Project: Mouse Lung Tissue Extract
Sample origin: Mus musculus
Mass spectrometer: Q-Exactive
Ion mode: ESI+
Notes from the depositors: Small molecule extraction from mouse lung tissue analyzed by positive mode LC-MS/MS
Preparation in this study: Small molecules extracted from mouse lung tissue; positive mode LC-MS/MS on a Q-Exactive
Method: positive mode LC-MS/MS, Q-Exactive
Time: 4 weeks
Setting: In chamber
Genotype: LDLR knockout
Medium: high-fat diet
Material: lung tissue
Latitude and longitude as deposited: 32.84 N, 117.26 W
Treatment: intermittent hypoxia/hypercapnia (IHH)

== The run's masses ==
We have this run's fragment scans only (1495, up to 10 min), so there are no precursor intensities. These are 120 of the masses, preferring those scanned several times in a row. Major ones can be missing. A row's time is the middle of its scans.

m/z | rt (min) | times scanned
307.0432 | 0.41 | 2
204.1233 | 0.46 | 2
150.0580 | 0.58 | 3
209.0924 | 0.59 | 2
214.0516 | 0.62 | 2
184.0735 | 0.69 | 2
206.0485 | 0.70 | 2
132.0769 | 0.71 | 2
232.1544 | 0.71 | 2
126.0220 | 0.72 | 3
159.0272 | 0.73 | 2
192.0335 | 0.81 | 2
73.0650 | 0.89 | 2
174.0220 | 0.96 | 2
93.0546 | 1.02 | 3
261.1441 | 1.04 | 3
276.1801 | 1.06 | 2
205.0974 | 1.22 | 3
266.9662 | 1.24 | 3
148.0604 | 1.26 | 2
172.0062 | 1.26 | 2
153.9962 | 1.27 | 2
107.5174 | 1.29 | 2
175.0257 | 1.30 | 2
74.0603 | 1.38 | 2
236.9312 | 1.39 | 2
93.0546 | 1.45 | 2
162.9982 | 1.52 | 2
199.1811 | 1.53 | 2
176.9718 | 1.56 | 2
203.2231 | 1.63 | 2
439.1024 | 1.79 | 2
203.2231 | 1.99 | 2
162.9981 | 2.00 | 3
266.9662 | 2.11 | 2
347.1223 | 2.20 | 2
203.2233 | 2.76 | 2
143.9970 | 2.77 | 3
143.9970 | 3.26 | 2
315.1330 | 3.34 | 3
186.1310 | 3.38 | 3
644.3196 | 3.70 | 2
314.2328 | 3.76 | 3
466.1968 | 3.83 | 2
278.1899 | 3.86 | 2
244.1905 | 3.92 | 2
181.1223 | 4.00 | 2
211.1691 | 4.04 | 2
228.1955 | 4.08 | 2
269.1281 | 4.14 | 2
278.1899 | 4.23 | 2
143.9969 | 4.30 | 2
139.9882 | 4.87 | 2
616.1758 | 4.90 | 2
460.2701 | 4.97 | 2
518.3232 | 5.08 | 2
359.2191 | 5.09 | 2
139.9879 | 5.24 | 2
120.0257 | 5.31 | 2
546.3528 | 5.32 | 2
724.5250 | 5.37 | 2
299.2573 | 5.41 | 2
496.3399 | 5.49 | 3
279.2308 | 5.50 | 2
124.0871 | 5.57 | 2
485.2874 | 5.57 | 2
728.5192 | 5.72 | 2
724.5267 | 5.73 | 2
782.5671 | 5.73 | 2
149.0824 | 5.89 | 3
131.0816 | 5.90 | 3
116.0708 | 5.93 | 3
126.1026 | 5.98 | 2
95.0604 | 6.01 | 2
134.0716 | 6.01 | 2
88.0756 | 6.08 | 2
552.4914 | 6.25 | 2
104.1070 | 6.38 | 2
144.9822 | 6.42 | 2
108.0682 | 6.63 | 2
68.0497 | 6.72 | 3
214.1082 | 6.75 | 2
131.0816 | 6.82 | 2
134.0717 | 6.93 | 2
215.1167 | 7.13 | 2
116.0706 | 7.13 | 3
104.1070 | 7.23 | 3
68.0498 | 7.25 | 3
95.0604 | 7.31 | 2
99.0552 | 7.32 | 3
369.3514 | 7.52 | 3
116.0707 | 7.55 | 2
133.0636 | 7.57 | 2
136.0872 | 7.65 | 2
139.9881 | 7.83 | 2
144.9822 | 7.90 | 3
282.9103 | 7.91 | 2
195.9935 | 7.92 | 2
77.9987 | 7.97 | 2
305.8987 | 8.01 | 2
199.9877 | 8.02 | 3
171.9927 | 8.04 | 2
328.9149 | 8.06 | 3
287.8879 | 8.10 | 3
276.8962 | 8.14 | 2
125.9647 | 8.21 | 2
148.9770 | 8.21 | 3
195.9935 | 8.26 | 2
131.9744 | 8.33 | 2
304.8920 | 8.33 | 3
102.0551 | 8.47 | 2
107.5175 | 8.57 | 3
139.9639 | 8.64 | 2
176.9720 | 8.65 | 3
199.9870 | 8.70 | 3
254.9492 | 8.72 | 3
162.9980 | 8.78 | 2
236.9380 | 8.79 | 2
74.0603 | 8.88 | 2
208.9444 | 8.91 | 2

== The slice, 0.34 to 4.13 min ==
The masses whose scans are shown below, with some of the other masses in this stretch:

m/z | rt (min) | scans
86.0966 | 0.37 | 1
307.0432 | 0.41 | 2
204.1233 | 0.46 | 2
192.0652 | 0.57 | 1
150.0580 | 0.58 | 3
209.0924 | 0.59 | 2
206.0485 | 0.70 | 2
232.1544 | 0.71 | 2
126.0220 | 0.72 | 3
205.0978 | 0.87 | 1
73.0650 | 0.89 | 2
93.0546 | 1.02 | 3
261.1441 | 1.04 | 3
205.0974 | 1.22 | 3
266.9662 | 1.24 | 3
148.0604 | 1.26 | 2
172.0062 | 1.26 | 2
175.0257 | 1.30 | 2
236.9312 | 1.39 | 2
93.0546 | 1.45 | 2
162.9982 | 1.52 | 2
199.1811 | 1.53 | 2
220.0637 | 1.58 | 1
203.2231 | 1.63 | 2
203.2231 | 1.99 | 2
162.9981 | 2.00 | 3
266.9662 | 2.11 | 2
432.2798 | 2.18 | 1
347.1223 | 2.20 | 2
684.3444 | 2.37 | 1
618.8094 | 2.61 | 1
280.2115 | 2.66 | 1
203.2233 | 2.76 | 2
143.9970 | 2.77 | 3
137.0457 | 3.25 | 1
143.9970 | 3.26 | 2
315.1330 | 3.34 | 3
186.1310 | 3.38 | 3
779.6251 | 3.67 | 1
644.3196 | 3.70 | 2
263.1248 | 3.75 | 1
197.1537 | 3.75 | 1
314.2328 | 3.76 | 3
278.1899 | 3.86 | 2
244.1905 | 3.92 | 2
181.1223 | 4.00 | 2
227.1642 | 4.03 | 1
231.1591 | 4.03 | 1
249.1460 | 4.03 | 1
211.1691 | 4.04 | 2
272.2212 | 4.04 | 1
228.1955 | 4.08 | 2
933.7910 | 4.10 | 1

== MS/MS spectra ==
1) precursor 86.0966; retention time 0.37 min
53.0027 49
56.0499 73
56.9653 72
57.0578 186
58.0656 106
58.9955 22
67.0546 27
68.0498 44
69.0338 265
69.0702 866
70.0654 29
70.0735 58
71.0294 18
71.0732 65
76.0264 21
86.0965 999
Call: Likely formula C5H11N ([M+H]+, ion C5H12N+).
Peaks: 56.0499 C3H6N+ (C2H6 lost); 58.0656 C3H8N+ (C2H4 lost); 69.0702 C5H9+ (NH3 lost); 86.0965 precursor
Candidates for C5H11N [M+H]+, with the chance of each: pentan-2-imine, CCCC(C)=N (7%); Piperidine, C1CCNCC1 (7%); other (86%)

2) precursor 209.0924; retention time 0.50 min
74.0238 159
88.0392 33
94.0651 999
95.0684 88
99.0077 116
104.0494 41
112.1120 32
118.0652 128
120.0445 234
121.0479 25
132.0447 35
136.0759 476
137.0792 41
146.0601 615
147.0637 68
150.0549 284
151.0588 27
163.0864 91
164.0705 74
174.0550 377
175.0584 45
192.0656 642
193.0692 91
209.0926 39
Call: Putatively Kynurenine (C10H12N2O3, [M+H]+): Nc1ccccc1C(=O)CC(N)C(=O)O.
Peaks: 74.0238 C2H4NO2+; 88.0392 C3H6NO2+; 94.0651 C6H8N+ (*c1ccccc1N); 99.0077 C4H3O3+; 104.0494 C7H6N+; 118.0652 C8H8N+ (C2H5NO3 lost); 120.0445 C7H6NO+ (*C(=O)c1ccccc1N); 132.0447 C8H6NO+ (C2H7NO2 lost); 136.0759 C8H10NO+ (*CC(=O)c1ccccc1N); 146.0601 C9H8NO+ (CH5NO2 lost); 150.0549 C8H8NO2+ (C2H5NO lost); 163.0864 C9H11N2O+ (CH2O2 lost); 164.0705 C9H10NO2+ (CH3NO lost); 174.0550 C10H8NO2+ (H2O + NH3 lost); 192.0656 C10H10NO3+ (NH3 lost); 209.0926 precursor

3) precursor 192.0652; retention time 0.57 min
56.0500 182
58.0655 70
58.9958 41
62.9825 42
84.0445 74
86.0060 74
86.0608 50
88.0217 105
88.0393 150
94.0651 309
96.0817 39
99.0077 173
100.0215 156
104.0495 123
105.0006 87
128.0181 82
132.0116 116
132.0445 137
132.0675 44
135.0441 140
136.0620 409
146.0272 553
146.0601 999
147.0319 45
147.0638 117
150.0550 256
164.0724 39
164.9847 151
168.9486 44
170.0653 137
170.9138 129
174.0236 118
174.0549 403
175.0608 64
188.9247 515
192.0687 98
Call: Appears at about the same time as scan 2, and together they fit one molecule, C10H12N2O3, as [M+H]+ there and [M+H-NH3]+ here. So this ion is probably C10H10NO3+.
Peaks: 56.0500 C3H6N+; 84.0445 C4H6NO+; 88.0393 C3H6NO2+; 94.0651 C6H8N+ (C4H2O3 lost); 99.0077 C4H3O3+ (C6H7N lost); 104.0495 C7H6N+ (C3H4O3 lost); 132.0445 C8H6NO+ (C2H4O2 lost); 135.0441 C8H7O2+ (C2H3NO lost); 146.0601 C9H8NO+ (CH2O2 lost); 150.0550 C8H8NO2+ (C2H2O lost); 174.0549 C10H8NO2+ (H2O lost)
Candidates for C10H9NO3 [M+H]+, with the chance of each: 4-anilino-4-oxobut-2-enoic acid, O=C(O)C=CC(=O)Nc1ccccc1 (44%); other (56%)

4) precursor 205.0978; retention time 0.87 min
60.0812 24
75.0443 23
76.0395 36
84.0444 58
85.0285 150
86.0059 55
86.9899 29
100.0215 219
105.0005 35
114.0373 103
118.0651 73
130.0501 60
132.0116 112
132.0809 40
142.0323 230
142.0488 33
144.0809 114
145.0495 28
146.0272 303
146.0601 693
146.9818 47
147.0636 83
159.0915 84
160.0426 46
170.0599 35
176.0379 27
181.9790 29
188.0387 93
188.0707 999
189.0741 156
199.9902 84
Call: Likely formula C11H12N2O2 ([M+H]+, ion C11H13N2O2+).
Peaks: 84.0444 C4H6NO+; 85.0285 C4H5O2+; 118.0651 C8H8N+ (C3H5NO2 lost); 132.0809 C9H10N+ (C2H3NO2 lost); 144.0809 C10H10N+ (CH3NO2 lost); 146.0601 C9H8NO+ (C2H5NO lost); 159.0915 C10H11N2+ (CH2O2 lost); 188.0707 C11H10NO2+ (NH3 lost)
Candidates for C11H12N2O2 [M+H]+, with the chance of each: Tryptophan, NC(Cc1c[nH]c2ccccc12)C(=O)O (28%); 2-(1H-indol-3-ylmethylamino)acetic acid, O=C(O)CNCc1c[nH]c2ccccc12 (8%); other (64%)

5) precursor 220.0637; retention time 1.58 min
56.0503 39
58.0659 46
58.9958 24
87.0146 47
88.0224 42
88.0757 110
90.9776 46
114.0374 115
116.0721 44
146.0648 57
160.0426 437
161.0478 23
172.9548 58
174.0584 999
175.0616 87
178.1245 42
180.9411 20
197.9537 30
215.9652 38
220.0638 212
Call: Likely formula C8H13NO4S ([M+H]+, ion C8H14NO4S+). Likely class: Carboxylic acids and derivatives.
Peaks: 58.0659 C3H8N+; 88.0224 C3H6NS+; 88.0757 C4H10NO+; 114.0374 C5H8NS+; 160.0426 C6H10NO2S+ (C2H4O2 lost); 174.0584 C7H12NO2S+ (CH2O2 lost); 220.0638 precursor
Candidates for C8H13NO4S [M+H]+, with the chance of each: COC(=O)C(C)N1CSCC1C(=O)O (in silico) (16%); other (84%)

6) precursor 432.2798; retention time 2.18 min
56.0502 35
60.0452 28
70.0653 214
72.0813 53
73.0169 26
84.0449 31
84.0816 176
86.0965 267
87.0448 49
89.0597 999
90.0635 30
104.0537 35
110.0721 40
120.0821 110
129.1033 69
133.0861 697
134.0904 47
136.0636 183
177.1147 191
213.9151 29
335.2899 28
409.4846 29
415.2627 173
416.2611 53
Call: Ion formula C18H42NO10+; adduct and structure open. Likely class: Organooxygen compounds.
Peaks: 87.0448 C4H7O2+; 89.0597 C4H9O2+; 133.0861 C6H13O3+; 177.1147 C11H15NO+•

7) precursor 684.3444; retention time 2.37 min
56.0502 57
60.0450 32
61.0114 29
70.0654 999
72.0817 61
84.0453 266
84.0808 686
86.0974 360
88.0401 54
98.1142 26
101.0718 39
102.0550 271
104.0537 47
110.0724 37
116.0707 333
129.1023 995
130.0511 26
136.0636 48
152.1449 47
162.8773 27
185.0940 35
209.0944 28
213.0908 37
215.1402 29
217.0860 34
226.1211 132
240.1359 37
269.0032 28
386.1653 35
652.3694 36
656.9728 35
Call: Small ions: 116.0707 C5H10NO2+, 102.0550 C4H8NO2+, 88.0401 C3H6NO2+, 86.0974 C5H12N+, 84.0808 C5H10N+, 84.0453 C4H6NO+, 72.0817 C4H10N+, 70.0654 C4H8N+, 56.0502 C3H6N+. Often a marker: 86.0974 (leucine or isoleucine immonium), 84.0808 (lysine or pipecolate immonium), 84.0453 (glutamate or glutamine fragment); isomers are possible. No confident formula. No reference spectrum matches.

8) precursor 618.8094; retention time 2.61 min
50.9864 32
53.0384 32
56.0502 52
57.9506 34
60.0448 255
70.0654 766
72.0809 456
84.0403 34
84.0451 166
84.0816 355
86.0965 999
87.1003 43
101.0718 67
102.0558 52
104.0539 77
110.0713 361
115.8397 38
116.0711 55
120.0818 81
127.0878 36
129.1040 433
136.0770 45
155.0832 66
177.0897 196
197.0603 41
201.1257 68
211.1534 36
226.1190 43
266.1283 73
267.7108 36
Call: Small ions: 120.0818 C8H10N+, 116.0711 C5H10NO2+, 102.0558 C4H8NO2+, 101.0718 C4H9N2O+, 86.0965 C5H12N+, 84.0816 C5H10N+, 84.0451 C4H6NO+, 72.0809 C4H10N+, 70.0654 C4H8N+, 60.0448 C2H6NO+, 56.0502 C3H6N+. Often a marker: 86.0965 (leucine or isoleucine immonium), 84.0816 (lysine or pipecolate immonium), 84.0451 (glutamate or glutamine fragment); isomers are possible. No confident formula. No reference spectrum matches.

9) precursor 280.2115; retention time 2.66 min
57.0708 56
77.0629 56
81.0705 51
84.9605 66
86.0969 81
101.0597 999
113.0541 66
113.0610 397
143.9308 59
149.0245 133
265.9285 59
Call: Likely formula C13H26O5 ([M+NH4]+, ion C13H30NO5+).
Peaks: 57.0708 C4H9+; 81.0705 C6H9+; 101.0597 C5H9O2+; 113.0610 C6H9O2+

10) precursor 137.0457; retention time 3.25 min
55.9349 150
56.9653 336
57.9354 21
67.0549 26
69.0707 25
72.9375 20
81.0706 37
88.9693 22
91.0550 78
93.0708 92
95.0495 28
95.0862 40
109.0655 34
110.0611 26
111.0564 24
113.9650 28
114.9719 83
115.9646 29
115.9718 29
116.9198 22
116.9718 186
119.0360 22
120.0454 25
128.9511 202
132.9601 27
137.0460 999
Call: Ion formula probably C5H5N4O+.

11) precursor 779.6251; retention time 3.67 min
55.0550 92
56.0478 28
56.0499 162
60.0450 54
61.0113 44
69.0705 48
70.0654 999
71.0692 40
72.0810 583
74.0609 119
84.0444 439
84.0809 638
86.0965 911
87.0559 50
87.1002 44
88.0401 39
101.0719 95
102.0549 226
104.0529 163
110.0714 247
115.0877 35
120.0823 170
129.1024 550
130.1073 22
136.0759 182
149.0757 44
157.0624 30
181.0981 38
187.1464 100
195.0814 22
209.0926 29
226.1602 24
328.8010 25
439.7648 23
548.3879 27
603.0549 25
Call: Small ions: 102.0549 C4H8NO2+, 101.0719 C4H9N2O+, 87.0559 C3H7N2O+, 86.0965 C5H12N+, 84.0809 C5H10N+, 84.0444 C4H6NO+, 74.0609 C3H8NO+, 72.0810 C4H10N+, 70.0654 C4H8N+, 60.0450 C2H6NO+, 56.0499 C3H6N+, 55.0550 C4H7+. Often a marker: 86.0965 (leucine or isoleucine immonium), 84.0809 (lysine or pipecolate immonium), 84.0444 (glutamate or glutamine fragment); isomers are possible. No confident formula. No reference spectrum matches.

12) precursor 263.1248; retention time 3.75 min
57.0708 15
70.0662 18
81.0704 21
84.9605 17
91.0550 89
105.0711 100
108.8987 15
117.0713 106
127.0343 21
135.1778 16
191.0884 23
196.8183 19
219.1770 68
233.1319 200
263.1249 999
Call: Ion formula probably C13H20NaO4+. This ion alone may not settle the call.

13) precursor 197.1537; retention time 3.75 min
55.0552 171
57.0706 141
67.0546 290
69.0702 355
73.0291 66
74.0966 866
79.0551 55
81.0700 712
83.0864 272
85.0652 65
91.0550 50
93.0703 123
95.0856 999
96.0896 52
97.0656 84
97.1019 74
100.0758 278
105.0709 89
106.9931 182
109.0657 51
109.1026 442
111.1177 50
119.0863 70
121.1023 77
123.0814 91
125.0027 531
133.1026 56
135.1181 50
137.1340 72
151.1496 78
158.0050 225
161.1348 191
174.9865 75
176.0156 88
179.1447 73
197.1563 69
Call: Ion formula C12H21O2+; adduct and structure open.
Peaks: 55.0552 C4H7+; 57.0706 C4H9+; 67.0546 C5H7+; 69.0702 C5H9+; 73.0291 C3H5O2+; 79.0551 C6H7+; 81.0700 C6H9+; 83.0864 C6H11+; 85.0652 C5H9O+; 91.0550 C7H7+; 93.0703 C7H9+; 95.0856 C7H11+; 97.0656 C6H9O+; 97.1019 C7H13+; 105.0709 C8H9+; 109.0657 C7H9O+ (C5H12O lost); 111.1177 C8H15+ (C4H6O2 lost); 119.0863 C9H11+; 121.1023 C9H13+ (C3H8O2 lost); 123.0814 C8H11O+ (C4H10O lost); 135.1181 C10H15+ (C2H6O2 lost)

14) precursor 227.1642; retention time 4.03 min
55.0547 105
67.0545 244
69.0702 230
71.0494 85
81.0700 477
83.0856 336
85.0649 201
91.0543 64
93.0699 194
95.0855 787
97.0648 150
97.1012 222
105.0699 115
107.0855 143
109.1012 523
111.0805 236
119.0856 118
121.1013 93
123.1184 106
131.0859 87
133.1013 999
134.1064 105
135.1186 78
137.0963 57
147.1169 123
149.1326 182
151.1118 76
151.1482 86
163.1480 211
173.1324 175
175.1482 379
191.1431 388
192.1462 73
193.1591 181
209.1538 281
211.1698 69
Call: Ion formula C13H23O3+; adduct and structure open.
Peaks: 55.0547 C4H7+; 67.0545 C5H7+; 69.0702 C5H9+; 71.0494 C4H7O+; 81.0700 C6H9+; 83.0856 C6H11+; 85.0649 C5H9O+; 91.0543 C7H7+; 93.0699 C7H9+; 95.0855 C7H11+; 97.0648 C6H9O+; 97.1012 C7H13+; 105.0699 C8H9+; 107.0855 C8H11+; 109.1012 C8H13+; 111.0805 C7H11O+; 119.0856 C9H11+; 121.1013 C9H13+; 131.0859 C10H11+; 133.1013 C10H13+; 137.0963 C9H13O+ (C4H10O2 lost); 147.1169 C11H15+; 149.1326 C11H17+ (C2H6O3 lost); 151.1118 C10H15O+ (C3H8O2 lost); 151.1482 C11H19+ (C2H4O3 lost); 163.1480 C12H19+ (CH2O2 + H2O lost); 173.1324 C13H17+ (3 H2O lost); 191.1431 C13H19O+ (2 H2O lost); 209.1538 C13H21O2+ (H2O lost)

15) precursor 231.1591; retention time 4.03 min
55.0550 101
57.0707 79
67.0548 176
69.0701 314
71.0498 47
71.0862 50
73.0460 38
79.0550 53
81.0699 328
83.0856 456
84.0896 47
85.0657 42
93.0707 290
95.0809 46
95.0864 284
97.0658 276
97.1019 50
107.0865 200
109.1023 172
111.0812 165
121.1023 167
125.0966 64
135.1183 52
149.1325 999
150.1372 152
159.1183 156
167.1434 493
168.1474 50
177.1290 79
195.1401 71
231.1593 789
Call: Likely formula C12H22O4 ([M+H]+, ion C12H23O4+).
Peaks: 55.0550 C4H7+; 57.0707 C4H9+; 67.0548 C5H7+; 69.0701 C5H9+; 71.0498 C4H7O+; 71.0862 C5H11+; 79.0550 C6H7+; 81.0699 C6H9+; 83.0856 C6H11+; 85.0657 C5H9O+; 93.0707 C7H9+; 95.0864 C7H11+; 97.0658 C6H9O+; 97.1019 C7H13+; 107.0865 C8H11+; 109.1023 C8H13+; 111.0812 C7H11O+; 121.1023 C9H13+; 125.0966 C8H13O+; 149.1325 C11H17+; 167.1434 C11H19O+ (CH2O2 + H2O lost); 231.1593 precursor
Candidates for C12H22O4 [M+H]+, with the chance of each: Dodecanedioic acid, O=C(O)CCCCCCCCCCC(=O)O (39%); other (61%)

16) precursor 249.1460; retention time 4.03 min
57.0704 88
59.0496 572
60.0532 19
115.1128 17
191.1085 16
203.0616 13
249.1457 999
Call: Ion formula C13H22NaO3+; adduct and structure open. This ion alone may not settle the call.
Peaks: 57.0704 C4H9+; 59.0496 C3H7O+; 249.1457 precursor

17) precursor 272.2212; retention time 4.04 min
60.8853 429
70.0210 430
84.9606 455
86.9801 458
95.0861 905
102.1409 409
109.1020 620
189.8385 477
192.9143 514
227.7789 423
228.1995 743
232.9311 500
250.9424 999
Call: Ion formula probably C15H30NO3+.

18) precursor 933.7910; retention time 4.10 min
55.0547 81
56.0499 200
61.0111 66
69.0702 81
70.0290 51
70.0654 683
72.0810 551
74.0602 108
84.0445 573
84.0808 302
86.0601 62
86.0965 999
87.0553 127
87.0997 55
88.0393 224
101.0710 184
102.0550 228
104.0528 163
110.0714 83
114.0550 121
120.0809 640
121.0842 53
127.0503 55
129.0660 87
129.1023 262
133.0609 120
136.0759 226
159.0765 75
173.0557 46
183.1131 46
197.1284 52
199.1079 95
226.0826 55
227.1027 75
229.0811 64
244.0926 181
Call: Small ions: 120.0809 C8H10N+, 114.0550 C5H8NO2+, 102.0550 C4H8NO2+, 101.0710 C4H9N2O+, 88.0393 C3H6NO2+, 87.0553 C3H7N2O+, 86.0965 C5H12N+, 86.0601 C4H8NO+, 84.0808 C5H10N+, 84.0445 C4H6NO+, 74.0602 C3H8NO+, 72.0810 C4H10N+, 70.0654 C4H8N+, 70.0290 C3H4NO+, 69.0702 C5H9+, 56.0499 C3H6N+, 55.0547 C4H7+. Often a marker: 120.0809 (phenylalanine immonium), 86.0965 (leucine or isoleucine immonium), 84.0808 (lysine or pipecolate immonium); isomers are possible. No confident formula. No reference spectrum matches.

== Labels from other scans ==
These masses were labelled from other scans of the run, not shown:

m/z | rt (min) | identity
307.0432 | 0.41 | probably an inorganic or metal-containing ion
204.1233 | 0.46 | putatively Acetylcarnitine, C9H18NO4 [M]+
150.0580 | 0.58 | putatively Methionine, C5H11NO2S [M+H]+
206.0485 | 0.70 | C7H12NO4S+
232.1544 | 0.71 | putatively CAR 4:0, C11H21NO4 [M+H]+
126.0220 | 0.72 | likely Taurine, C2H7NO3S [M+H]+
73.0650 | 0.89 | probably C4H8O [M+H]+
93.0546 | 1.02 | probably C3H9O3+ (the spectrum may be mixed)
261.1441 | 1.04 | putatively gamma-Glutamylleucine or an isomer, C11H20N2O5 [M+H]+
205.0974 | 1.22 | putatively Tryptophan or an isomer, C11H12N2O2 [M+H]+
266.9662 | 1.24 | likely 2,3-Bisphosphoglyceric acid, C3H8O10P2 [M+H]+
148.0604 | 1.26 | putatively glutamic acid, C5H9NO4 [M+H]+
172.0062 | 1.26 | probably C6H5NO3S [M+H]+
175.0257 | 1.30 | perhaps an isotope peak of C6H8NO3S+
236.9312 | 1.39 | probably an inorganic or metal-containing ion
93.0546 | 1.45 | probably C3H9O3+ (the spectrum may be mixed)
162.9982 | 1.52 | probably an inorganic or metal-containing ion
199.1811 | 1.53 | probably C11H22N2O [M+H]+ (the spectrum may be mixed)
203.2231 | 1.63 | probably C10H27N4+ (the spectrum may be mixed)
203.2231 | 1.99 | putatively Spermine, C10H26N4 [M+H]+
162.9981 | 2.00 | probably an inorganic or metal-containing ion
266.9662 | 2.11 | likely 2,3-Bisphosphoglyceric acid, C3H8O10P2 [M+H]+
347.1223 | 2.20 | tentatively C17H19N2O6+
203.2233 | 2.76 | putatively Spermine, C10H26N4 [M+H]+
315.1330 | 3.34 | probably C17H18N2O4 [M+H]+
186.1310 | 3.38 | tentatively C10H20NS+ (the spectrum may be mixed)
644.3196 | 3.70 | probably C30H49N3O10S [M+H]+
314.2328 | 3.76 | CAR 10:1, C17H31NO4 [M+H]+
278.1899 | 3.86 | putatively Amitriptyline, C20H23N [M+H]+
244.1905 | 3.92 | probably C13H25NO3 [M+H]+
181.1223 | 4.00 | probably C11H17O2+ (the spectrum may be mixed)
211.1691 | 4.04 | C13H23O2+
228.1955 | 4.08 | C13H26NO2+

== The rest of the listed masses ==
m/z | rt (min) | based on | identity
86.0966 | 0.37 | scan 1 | probably C5H11N [M+H]+
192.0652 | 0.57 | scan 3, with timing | probably [M+H-NH3]+ of the molecule that gives 209.0924 (putatively Kynurenine)
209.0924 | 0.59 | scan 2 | putatively Kynurenine, C10H12N2O3 [M+H]+
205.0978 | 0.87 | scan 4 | probably C11H12N2O2 [M+H]+
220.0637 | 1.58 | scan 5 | probably C8H13NO4S [M+H]+
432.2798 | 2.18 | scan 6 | C18H42NO10+
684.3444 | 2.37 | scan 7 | unknown
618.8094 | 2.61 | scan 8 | unknown
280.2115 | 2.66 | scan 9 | probably C13H26O5 [M+NH4]+
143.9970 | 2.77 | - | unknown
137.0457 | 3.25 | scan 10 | tentatively C5H5N4O+
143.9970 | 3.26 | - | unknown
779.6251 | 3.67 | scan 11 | unknown
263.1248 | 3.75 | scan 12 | tentatively C13H20NaO4+
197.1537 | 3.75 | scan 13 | C12H21O2+
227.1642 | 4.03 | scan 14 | C13H23O3+
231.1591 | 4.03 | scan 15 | probably C12H22O4 [M+H]+
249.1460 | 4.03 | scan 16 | probably C13H22NaO3+
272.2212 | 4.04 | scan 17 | tentatively C15H30NO3+
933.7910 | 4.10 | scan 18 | unknown

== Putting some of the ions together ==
- At 0.59 min, 2 masses probably come from one molecule, putatively Kynurenine (C10H12N2O3): 209.0924 [M+H]+ and 192.0652 [M+H-NH3]+.